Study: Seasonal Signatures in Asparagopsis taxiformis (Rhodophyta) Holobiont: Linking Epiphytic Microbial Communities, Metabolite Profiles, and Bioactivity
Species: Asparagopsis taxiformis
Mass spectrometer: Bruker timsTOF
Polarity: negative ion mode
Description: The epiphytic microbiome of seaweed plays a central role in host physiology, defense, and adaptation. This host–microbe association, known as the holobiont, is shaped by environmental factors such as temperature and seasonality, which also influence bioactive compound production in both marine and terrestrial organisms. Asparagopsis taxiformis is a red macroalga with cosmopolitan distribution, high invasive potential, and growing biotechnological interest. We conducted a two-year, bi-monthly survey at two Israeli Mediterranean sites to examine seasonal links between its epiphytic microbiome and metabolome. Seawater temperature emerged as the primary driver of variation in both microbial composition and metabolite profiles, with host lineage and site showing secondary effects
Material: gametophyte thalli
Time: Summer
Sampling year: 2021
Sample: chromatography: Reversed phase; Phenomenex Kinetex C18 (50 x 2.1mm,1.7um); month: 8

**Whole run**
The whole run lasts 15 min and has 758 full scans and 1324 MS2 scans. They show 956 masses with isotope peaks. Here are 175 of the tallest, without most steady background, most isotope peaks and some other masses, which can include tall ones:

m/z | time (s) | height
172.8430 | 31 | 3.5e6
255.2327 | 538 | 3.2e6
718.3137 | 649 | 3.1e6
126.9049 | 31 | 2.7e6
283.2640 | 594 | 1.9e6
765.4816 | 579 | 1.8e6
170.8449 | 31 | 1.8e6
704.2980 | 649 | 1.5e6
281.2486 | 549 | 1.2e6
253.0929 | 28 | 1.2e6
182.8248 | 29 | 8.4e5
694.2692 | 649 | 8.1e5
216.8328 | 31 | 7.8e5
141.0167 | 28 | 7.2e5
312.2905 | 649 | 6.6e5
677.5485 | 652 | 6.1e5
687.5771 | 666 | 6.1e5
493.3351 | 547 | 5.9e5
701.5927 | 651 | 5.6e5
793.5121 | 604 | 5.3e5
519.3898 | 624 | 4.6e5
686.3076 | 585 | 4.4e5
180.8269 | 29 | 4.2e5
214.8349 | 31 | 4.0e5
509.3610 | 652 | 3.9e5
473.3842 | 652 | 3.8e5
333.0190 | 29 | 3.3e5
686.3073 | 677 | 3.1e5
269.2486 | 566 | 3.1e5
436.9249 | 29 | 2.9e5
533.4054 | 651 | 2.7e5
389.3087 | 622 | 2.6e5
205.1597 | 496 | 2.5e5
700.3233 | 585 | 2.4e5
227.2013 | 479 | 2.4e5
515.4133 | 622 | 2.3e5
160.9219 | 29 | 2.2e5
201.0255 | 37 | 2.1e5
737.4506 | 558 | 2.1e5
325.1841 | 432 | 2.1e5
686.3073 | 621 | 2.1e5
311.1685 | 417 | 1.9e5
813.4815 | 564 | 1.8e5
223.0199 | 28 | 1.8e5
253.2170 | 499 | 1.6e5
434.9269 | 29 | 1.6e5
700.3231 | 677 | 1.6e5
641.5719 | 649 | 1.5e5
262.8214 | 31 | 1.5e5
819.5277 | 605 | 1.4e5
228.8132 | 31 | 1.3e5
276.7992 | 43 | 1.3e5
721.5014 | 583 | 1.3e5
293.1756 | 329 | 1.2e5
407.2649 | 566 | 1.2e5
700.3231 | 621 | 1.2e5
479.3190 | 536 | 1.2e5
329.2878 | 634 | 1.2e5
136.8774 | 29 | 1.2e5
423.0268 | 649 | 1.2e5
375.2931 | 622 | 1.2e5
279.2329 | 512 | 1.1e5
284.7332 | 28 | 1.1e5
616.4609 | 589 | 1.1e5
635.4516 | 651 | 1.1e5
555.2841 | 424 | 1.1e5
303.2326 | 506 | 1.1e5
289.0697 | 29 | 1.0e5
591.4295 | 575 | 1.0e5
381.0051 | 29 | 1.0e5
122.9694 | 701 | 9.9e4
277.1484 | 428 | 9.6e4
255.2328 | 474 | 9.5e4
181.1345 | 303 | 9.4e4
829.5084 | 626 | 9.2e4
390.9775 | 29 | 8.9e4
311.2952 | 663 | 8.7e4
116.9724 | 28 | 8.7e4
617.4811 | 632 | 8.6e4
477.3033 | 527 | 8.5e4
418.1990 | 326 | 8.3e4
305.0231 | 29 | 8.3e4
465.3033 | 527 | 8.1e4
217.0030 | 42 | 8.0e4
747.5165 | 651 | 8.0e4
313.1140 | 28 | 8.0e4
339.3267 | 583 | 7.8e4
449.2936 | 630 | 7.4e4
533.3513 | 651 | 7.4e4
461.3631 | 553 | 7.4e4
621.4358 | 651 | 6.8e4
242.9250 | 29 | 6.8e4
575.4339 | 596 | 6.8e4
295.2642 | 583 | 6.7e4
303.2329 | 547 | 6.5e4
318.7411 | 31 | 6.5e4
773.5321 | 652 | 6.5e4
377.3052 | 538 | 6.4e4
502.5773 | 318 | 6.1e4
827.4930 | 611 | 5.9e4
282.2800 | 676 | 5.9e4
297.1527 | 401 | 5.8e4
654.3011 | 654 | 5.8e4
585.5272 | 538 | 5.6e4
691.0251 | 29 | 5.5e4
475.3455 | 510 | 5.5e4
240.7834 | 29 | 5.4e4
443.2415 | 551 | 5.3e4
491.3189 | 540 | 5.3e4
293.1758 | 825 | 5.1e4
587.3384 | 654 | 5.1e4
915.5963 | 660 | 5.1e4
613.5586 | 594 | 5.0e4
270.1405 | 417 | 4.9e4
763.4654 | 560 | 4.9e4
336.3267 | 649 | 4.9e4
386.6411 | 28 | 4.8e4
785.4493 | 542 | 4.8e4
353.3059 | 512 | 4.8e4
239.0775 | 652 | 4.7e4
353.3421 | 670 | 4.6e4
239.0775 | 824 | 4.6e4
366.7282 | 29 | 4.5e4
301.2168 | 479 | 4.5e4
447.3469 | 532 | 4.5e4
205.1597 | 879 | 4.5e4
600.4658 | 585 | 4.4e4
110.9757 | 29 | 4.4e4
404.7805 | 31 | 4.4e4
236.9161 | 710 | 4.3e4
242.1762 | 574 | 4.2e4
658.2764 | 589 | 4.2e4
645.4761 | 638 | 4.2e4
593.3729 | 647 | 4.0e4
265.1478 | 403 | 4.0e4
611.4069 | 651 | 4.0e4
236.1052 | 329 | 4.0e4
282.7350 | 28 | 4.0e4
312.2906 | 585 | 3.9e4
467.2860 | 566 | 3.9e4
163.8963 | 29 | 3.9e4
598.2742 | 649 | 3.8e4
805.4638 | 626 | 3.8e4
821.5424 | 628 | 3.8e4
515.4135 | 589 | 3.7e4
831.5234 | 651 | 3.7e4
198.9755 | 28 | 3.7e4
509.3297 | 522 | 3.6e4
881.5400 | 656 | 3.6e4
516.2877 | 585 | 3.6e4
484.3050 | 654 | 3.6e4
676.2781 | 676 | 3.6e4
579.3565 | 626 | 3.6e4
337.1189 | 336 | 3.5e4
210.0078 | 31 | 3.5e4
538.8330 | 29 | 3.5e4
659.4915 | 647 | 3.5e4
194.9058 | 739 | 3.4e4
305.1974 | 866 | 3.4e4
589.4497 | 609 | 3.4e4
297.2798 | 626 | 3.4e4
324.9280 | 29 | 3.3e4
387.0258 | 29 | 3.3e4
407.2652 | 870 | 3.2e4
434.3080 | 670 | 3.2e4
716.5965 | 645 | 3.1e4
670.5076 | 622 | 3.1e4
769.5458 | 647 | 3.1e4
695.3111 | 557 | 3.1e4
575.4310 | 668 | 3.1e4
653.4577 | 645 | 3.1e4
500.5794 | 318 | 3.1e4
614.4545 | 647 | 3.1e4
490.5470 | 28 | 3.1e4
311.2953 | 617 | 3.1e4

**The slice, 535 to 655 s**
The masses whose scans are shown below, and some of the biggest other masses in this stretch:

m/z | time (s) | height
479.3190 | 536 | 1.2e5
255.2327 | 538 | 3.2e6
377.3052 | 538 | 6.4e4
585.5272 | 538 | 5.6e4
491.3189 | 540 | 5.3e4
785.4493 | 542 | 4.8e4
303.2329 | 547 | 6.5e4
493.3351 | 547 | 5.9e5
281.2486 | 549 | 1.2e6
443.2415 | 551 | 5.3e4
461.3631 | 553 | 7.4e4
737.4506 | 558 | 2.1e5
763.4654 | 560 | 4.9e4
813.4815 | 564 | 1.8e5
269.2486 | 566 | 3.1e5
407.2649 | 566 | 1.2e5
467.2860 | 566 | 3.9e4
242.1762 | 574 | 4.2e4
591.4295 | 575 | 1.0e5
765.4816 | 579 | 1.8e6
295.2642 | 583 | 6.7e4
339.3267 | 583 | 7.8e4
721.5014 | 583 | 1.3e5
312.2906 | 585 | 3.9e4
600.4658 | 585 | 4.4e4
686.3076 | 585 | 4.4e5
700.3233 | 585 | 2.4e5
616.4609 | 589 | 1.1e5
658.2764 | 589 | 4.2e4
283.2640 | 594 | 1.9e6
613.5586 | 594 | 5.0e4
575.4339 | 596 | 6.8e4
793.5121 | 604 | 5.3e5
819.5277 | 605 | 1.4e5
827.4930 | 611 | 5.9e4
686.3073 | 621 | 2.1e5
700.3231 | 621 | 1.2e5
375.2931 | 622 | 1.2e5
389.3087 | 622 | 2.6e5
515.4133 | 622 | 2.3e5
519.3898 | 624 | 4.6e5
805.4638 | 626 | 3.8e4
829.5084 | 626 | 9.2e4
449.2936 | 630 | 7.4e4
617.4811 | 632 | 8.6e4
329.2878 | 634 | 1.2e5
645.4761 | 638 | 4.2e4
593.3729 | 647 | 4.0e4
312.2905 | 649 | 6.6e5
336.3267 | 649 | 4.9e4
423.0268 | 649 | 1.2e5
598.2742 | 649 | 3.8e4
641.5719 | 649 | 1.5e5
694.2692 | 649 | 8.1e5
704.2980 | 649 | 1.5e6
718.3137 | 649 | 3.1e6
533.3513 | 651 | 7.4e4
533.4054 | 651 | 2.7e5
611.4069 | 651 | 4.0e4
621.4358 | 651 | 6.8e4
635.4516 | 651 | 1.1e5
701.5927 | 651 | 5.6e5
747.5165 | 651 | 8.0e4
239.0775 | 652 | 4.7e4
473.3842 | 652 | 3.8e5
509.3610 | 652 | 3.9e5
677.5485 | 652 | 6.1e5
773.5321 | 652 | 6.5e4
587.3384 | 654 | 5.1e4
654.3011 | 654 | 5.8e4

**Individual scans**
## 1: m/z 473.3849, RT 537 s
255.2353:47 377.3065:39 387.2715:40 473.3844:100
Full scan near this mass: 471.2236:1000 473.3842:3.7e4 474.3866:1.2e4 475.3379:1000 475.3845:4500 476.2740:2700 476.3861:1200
Tentative composition C27H53O6-. This ion alone may not settle the call.

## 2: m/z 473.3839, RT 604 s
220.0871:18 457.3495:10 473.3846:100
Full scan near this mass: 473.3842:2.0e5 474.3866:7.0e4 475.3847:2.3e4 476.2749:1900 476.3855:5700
Tentative composition C27H53O6-. This ion alone may not settle the call.

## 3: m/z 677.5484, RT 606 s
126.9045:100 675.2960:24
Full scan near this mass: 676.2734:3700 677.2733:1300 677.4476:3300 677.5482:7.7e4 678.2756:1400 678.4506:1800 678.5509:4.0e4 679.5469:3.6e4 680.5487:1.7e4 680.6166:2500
Reads as inorganic or metal-containing ion. This scan alone may not settle the call. Estimated probability 0.78.

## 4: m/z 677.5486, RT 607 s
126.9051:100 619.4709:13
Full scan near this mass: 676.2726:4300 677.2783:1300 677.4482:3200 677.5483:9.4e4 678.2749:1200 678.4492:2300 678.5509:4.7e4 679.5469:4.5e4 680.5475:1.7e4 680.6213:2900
Reads as inorganic or metal-containing ion. This scan alone may not settle the call. Estimated probability 0.78.

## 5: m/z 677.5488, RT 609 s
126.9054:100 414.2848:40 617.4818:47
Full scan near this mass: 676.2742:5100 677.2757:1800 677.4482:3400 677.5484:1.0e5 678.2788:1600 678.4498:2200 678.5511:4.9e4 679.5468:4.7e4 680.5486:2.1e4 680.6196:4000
Reads as inorganic or metal-containing ion. This scan alone may not settle the call. Estimated probability 0.78.

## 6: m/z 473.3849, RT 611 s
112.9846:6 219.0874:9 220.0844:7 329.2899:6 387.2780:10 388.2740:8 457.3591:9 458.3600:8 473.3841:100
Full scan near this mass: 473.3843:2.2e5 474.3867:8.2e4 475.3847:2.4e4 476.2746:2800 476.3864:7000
Tentative composition C27H53O6-. This ion alone may not settle the call.

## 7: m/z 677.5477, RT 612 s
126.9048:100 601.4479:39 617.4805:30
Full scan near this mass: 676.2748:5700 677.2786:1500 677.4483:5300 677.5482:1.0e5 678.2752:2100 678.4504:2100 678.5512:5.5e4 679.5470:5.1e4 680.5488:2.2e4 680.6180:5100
Reads as inorganic or metal-containing ion. This scan alone may not settle the call. Estimated probability 0.78.

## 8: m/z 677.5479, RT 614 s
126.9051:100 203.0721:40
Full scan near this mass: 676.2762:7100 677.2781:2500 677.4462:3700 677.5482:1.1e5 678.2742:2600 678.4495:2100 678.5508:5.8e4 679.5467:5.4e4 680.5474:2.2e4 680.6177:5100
Reads as inorganic or metal-containing ion. This scan alone may not settle the call. Estimated probability 0.78.

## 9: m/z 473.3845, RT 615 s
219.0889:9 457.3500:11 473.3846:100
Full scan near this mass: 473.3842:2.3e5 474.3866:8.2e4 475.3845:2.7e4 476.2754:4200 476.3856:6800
Tentative composition C27H53O6-. This scan alone may not settle the call.

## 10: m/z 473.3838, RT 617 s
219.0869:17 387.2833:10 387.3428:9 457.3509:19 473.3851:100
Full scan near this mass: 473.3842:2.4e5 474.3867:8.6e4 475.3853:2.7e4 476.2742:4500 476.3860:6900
Tentative composition C27H53O6-. This scan alone may not settle the call.

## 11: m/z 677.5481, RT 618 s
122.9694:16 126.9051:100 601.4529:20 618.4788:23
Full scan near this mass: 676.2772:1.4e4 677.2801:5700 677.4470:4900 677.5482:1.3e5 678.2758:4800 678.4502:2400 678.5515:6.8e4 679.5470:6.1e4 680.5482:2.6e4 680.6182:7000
Reads as inorganic or metal-containing ion. This scan alone may not settle the call. Estimated probability 0.78.

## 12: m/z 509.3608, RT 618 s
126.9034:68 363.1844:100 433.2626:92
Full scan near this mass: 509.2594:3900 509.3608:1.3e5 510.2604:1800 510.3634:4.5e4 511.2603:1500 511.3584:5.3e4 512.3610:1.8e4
Tentative composition C27H54ClO6-. This ion alone may not settle the call. Much of the strong signal is not assigned to this ion.

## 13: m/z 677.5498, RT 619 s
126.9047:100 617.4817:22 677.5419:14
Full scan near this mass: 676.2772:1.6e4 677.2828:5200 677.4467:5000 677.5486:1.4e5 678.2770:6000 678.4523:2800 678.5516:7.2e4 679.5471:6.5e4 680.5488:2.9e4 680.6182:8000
Reads as inorganic or metal-containing ion. This scan alone may not settle the call. Estimated probability 0.78.

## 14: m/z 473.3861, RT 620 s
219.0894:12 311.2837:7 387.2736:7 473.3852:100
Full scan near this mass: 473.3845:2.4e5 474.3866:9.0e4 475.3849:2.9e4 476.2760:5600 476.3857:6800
Tentative composition C27H53O6-. This scan alone may not settle the call.

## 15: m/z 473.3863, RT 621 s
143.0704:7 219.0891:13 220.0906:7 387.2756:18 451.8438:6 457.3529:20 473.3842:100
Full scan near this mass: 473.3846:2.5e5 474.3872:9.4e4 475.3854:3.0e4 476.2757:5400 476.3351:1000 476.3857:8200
Tentative composition C27H53O6-. This scan alone may not settle the call. Estimated probability 0.82.
Peaks: 387.2756 C21H39O6- (loss of C6H14) | 457.3529 C26H49O6- (loss of CH4) | 473.3842 C27H53O6- precursor

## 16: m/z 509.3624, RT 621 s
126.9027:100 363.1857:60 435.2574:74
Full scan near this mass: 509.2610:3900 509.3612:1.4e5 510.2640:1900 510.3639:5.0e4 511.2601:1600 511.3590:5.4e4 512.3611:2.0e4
Tentative composition C27H54ClO6-. This ion alone may not settle the call. Much of the strong signal is not assigned to this ion.

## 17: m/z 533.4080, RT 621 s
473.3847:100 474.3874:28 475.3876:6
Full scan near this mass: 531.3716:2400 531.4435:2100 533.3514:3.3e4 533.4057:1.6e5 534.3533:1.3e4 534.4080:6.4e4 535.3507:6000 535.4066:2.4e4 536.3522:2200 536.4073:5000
Tentative formulas, best first: C29H57O8-, score 0.15; C30H53N4O4-, score 0.13.

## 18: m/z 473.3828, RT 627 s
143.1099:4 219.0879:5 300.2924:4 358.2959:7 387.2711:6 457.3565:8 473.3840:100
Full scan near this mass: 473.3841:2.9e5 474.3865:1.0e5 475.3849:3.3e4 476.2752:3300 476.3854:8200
Tentative composition C27H53O6-. This scan alone may not settle the call.

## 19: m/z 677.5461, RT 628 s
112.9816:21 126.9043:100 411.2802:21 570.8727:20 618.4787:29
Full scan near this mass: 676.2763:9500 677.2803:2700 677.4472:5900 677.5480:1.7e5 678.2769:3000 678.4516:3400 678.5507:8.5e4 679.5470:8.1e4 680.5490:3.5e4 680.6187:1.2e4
Reads as inorganic or metal-containing ion. This scan alone may not settle the call. Estimated probability 0.78.

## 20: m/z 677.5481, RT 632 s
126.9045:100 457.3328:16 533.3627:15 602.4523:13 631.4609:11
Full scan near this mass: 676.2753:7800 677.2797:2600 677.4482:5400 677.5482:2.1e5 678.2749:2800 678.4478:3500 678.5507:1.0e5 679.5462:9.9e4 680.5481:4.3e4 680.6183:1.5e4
Reads as inorganic or metal-containing ion. This scan alone may not settle the call. Estimated probability 0.78.

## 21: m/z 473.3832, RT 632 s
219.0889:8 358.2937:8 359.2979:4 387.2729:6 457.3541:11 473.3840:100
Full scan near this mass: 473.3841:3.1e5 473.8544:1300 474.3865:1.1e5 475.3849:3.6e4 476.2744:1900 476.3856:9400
Tentative composition C27H53O6-. This scan alone may not settle the call.

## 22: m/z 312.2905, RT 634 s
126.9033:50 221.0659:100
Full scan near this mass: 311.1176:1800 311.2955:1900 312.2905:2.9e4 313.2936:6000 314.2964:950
Ion formula C19H38NO2-; adduct and structure open. This scan alone may not settle the call. Much of the strong signal is not assigned to this ion.

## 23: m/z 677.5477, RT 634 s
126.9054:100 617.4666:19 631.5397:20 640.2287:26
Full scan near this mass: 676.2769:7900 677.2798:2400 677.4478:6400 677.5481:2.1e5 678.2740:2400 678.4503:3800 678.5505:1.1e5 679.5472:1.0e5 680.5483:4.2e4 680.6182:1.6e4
Reads as inorganic or metal-containing ion. This scan alone may not settle the call. Estimated probability 0.78.

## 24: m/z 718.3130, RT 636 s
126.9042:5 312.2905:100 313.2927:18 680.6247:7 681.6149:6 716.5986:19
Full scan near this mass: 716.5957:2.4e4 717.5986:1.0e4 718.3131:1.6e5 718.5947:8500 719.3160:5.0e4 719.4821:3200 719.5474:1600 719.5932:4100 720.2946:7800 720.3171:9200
Unknown.

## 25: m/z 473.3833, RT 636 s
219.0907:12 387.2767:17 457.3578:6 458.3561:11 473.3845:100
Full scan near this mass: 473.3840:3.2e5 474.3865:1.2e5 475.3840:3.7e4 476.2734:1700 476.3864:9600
Ion formula C27H53O6-; adduct and structure open. This scan alone may not settle the call.

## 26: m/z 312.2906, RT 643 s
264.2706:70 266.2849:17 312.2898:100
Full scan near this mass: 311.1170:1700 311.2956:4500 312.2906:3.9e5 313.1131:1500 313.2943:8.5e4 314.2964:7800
Ion formula C19H38NO2-; adduct and structure open. Estimated probability 1.00.
Peaks: 264.2706 C18H34N- (loss of CH4O2) | 266.2849 C18H36N- (loss of CH2O2) | 312.2898 C19H38NO2- precursor

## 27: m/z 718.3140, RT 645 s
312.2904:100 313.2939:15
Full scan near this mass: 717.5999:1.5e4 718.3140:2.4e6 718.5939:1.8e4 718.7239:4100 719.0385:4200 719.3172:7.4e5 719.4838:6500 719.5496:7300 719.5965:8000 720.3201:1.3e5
No annotation.

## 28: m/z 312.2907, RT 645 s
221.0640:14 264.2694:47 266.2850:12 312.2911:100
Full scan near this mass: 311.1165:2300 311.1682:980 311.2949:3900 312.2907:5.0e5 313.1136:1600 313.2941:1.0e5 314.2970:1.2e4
Ion formula C19H38NO2-; adduct and structure open. Estimated probability 0.99.
Peaks: 264.2694 C18H34N- (loss of CH4O2) | 266.2850 C18H36N- (loss of CH2O2) | 312.2911 C19H38NO2- precursor

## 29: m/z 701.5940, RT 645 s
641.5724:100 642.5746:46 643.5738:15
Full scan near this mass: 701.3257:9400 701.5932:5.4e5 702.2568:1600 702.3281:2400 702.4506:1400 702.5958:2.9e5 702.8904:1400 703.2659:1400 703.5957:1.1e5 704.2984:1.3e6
Tentative composition C41H81O8-. This ion alone may not settle the call. Estimated probability 0.60.
Peaks: 641.5724 C39H77O6- (loss of C2H4O2)

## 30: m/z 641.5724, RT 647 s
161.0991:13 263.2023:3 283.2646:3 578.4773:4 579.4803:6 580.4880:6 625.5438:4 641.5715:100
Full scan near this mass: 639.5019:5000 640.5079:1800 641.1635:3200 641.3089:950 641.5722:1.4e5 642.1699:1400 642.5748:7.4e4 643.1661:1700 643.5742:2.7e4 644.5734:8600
Comes out with scan 29, and together they fit one molecule, C39H78O6, as [M+CH3COO]- there and [M-H]- here. So this ion is probably C39H77O6-.

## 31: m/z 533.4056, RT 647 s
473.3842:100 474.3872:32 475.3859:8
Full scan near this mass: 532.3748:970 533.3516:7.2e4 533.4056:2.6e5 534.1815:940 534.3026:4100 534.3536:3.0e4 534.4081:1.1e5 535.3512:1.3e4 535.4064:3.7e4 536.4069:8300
Tentative composition C29H57O8-. This ion alone may not settle the call. Estimated probability 0.73.
Peaks: 473.3842 C27H53O6- (loss of C2H4O2)

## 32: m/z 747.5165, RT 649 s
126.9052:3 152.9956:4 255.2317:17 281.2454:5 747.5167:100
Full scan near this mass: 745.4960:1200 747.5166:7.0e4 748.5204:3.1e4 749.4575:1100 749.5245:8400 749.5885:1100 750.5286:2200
Ion formula C40H76O10P-; adduct and structure open. This scan alone may not settle the call.

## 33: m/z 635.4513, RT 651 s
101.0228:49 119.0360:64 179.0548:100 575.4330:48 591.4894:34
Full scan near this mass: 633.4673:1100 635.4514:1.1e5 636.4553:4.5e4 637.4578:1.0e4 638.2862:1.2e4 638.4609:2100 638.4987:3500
Ion formula C37H63O8-; adduct and structure open. This scan alone may not settle the call.

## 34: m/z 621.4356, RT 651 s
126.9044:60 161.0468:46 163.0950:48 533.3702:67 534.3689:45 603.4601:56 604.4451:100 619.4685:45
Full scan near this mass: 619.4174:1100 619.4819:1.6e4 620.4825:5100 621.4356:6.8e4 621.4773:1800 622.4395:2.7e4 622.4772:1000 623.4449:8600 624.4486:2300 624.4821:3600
Elutes with scan 33, and together they fit one molecule, C35H60O6, as [M+CH3COO]- there and [M+HCOO]- here. So this ion is probably C36H61O8-.

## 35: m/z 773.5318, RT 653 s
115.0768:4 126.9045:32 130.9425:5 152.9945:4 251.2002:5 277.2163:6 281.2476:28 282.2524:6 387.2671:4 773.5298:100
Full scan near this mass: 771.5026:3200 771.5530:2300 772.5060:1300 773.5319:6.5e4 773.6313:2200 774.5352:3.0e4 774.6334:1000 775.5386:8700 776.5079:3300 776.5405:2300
Lipid: PG 18:1_18:1 (C42H79O10P, [M-H]-). Double-bond positions are not determined.
Peaks: 115.0768 C6H11O2- | 277.2163 C18H29O2- | 281.2476 C18H33O2- | 387.2671 C21H40O4P- | 773.5298 C42H78O10P- precursor

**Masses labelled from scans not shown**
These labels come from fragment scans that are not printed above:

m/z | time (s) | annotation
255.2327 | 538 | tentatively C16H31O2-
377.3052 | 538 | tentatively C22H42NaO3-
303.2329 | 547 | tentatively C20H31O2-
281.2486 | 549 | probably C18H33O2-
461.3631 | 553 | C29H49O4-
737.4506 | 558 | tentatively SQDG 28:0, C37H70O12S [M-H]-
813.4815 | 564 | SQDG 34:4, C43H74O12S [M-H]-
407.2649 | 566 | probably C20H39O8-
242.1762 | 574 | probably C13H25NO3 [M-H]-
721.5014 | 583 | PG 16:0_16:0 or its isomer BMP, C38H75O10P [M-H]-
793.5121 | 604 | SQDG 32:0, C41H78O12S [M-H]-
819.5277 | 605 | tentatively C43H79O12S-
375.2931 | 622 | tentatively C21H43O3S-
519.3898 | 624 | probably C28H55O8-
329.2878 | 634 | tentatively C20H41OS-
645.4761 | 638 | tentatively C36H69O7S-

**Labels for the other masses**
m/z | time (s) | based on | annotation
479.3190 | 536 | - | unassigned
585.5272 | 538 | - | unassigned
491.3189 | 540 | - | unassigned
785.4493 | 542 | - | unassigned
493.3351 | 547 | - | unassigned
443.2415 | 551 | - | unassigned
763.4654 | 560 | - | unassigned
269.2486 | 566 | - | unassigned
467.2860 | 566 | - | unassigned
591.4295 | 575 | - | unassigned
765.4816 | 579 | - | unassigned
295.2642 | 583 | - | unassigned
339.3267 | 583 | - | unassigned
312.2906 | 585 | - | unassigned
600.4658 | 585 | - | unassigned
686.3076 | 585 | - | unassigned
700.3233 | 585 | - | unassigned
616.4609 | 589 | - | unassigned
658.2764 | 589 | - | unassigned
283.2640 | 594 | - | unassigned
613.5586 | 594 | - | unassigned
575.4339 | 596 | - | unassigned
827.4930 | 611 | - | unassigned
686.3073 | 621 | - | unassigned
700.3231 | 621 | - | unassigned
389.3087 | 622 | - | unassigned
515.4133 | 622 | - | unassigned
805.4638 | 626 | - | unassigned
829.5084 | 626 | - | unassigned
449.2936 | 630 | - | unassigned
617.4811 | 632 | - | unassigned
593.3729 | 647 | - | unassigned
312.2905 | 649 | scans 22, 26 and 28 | probably C19H38NO2- (the spectrum may be mixed)
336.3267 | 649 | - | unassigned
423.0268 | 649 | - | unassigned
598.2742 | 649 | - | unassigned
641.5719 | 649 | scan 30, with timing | probably [M-H]- of the molecule that gives 701.5927 (tentatively C39H78O6)
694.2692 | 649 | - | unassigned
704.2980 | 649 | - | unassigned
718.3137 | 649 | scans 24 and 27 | unassigned
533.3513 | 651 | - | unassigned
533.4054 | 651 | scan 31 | tentatively C29H57O8-, which with 473.3842 and 509.3610 fits [M+CH3COO]- of C27H54O6
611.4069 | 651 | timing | probably [M+Cl]- of the molecule that gives 635.4516 (C35H60O6)
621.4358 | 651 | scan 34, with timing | probably [M+HCOO]- of the molecule that gives 635.4516 (C35H60O6)
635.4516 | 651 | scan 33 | probably C37H63O8-, which with 621.4358 and 611.4069 fits [M+CH3COO]- of C35H60O6
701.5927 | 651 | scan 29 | tentatively C41H81O8-, which with 641.5719 and 677.5485 fits [M+CH3COO]- of C39H78O6
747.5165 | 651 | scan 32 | probably C40H76O10P-
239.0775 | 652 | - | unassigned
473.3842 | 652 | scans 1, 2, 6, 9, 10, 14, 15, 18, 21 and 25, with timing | probably [M-H]- of the molecule that gives 533.4054 (tentatively C27H54O6)
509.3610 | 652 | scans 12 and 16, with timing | probably [M+Cl]- of the molecule that gives 533.4054 (tentatively C27H54O6)
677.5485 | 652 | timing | probably [M+Cl]- of the molecule that gives 701.5927 (tentatively C39H78O6)
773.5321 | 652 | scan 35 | PG 18:1_18:1 or its isomer BMP, C42H79O10P [M-H]-
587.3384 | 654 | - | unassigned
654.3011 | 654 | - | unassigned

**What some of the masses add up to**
- At 651 s, 3 masses probably come from one molecule, C39H78O6: 701.5927 [M+CH3COO]-, 641.5719 [M-H]- and 677.5485 [M+Cl]-.
- At 651 s, 3 masses probably come from one molecule, C27H54O6: 533.4054 [M+CH3COO]-, 473.3842 [M-H]- and 509.3610 [M+Cl]-.
- At 651 s, 3 masses probably come from one molecule, C35H60O6: 635.4516 [M+CH3COO]-, 621.4358 [M+HCOO]- and 611.4069 [M+Cl]-.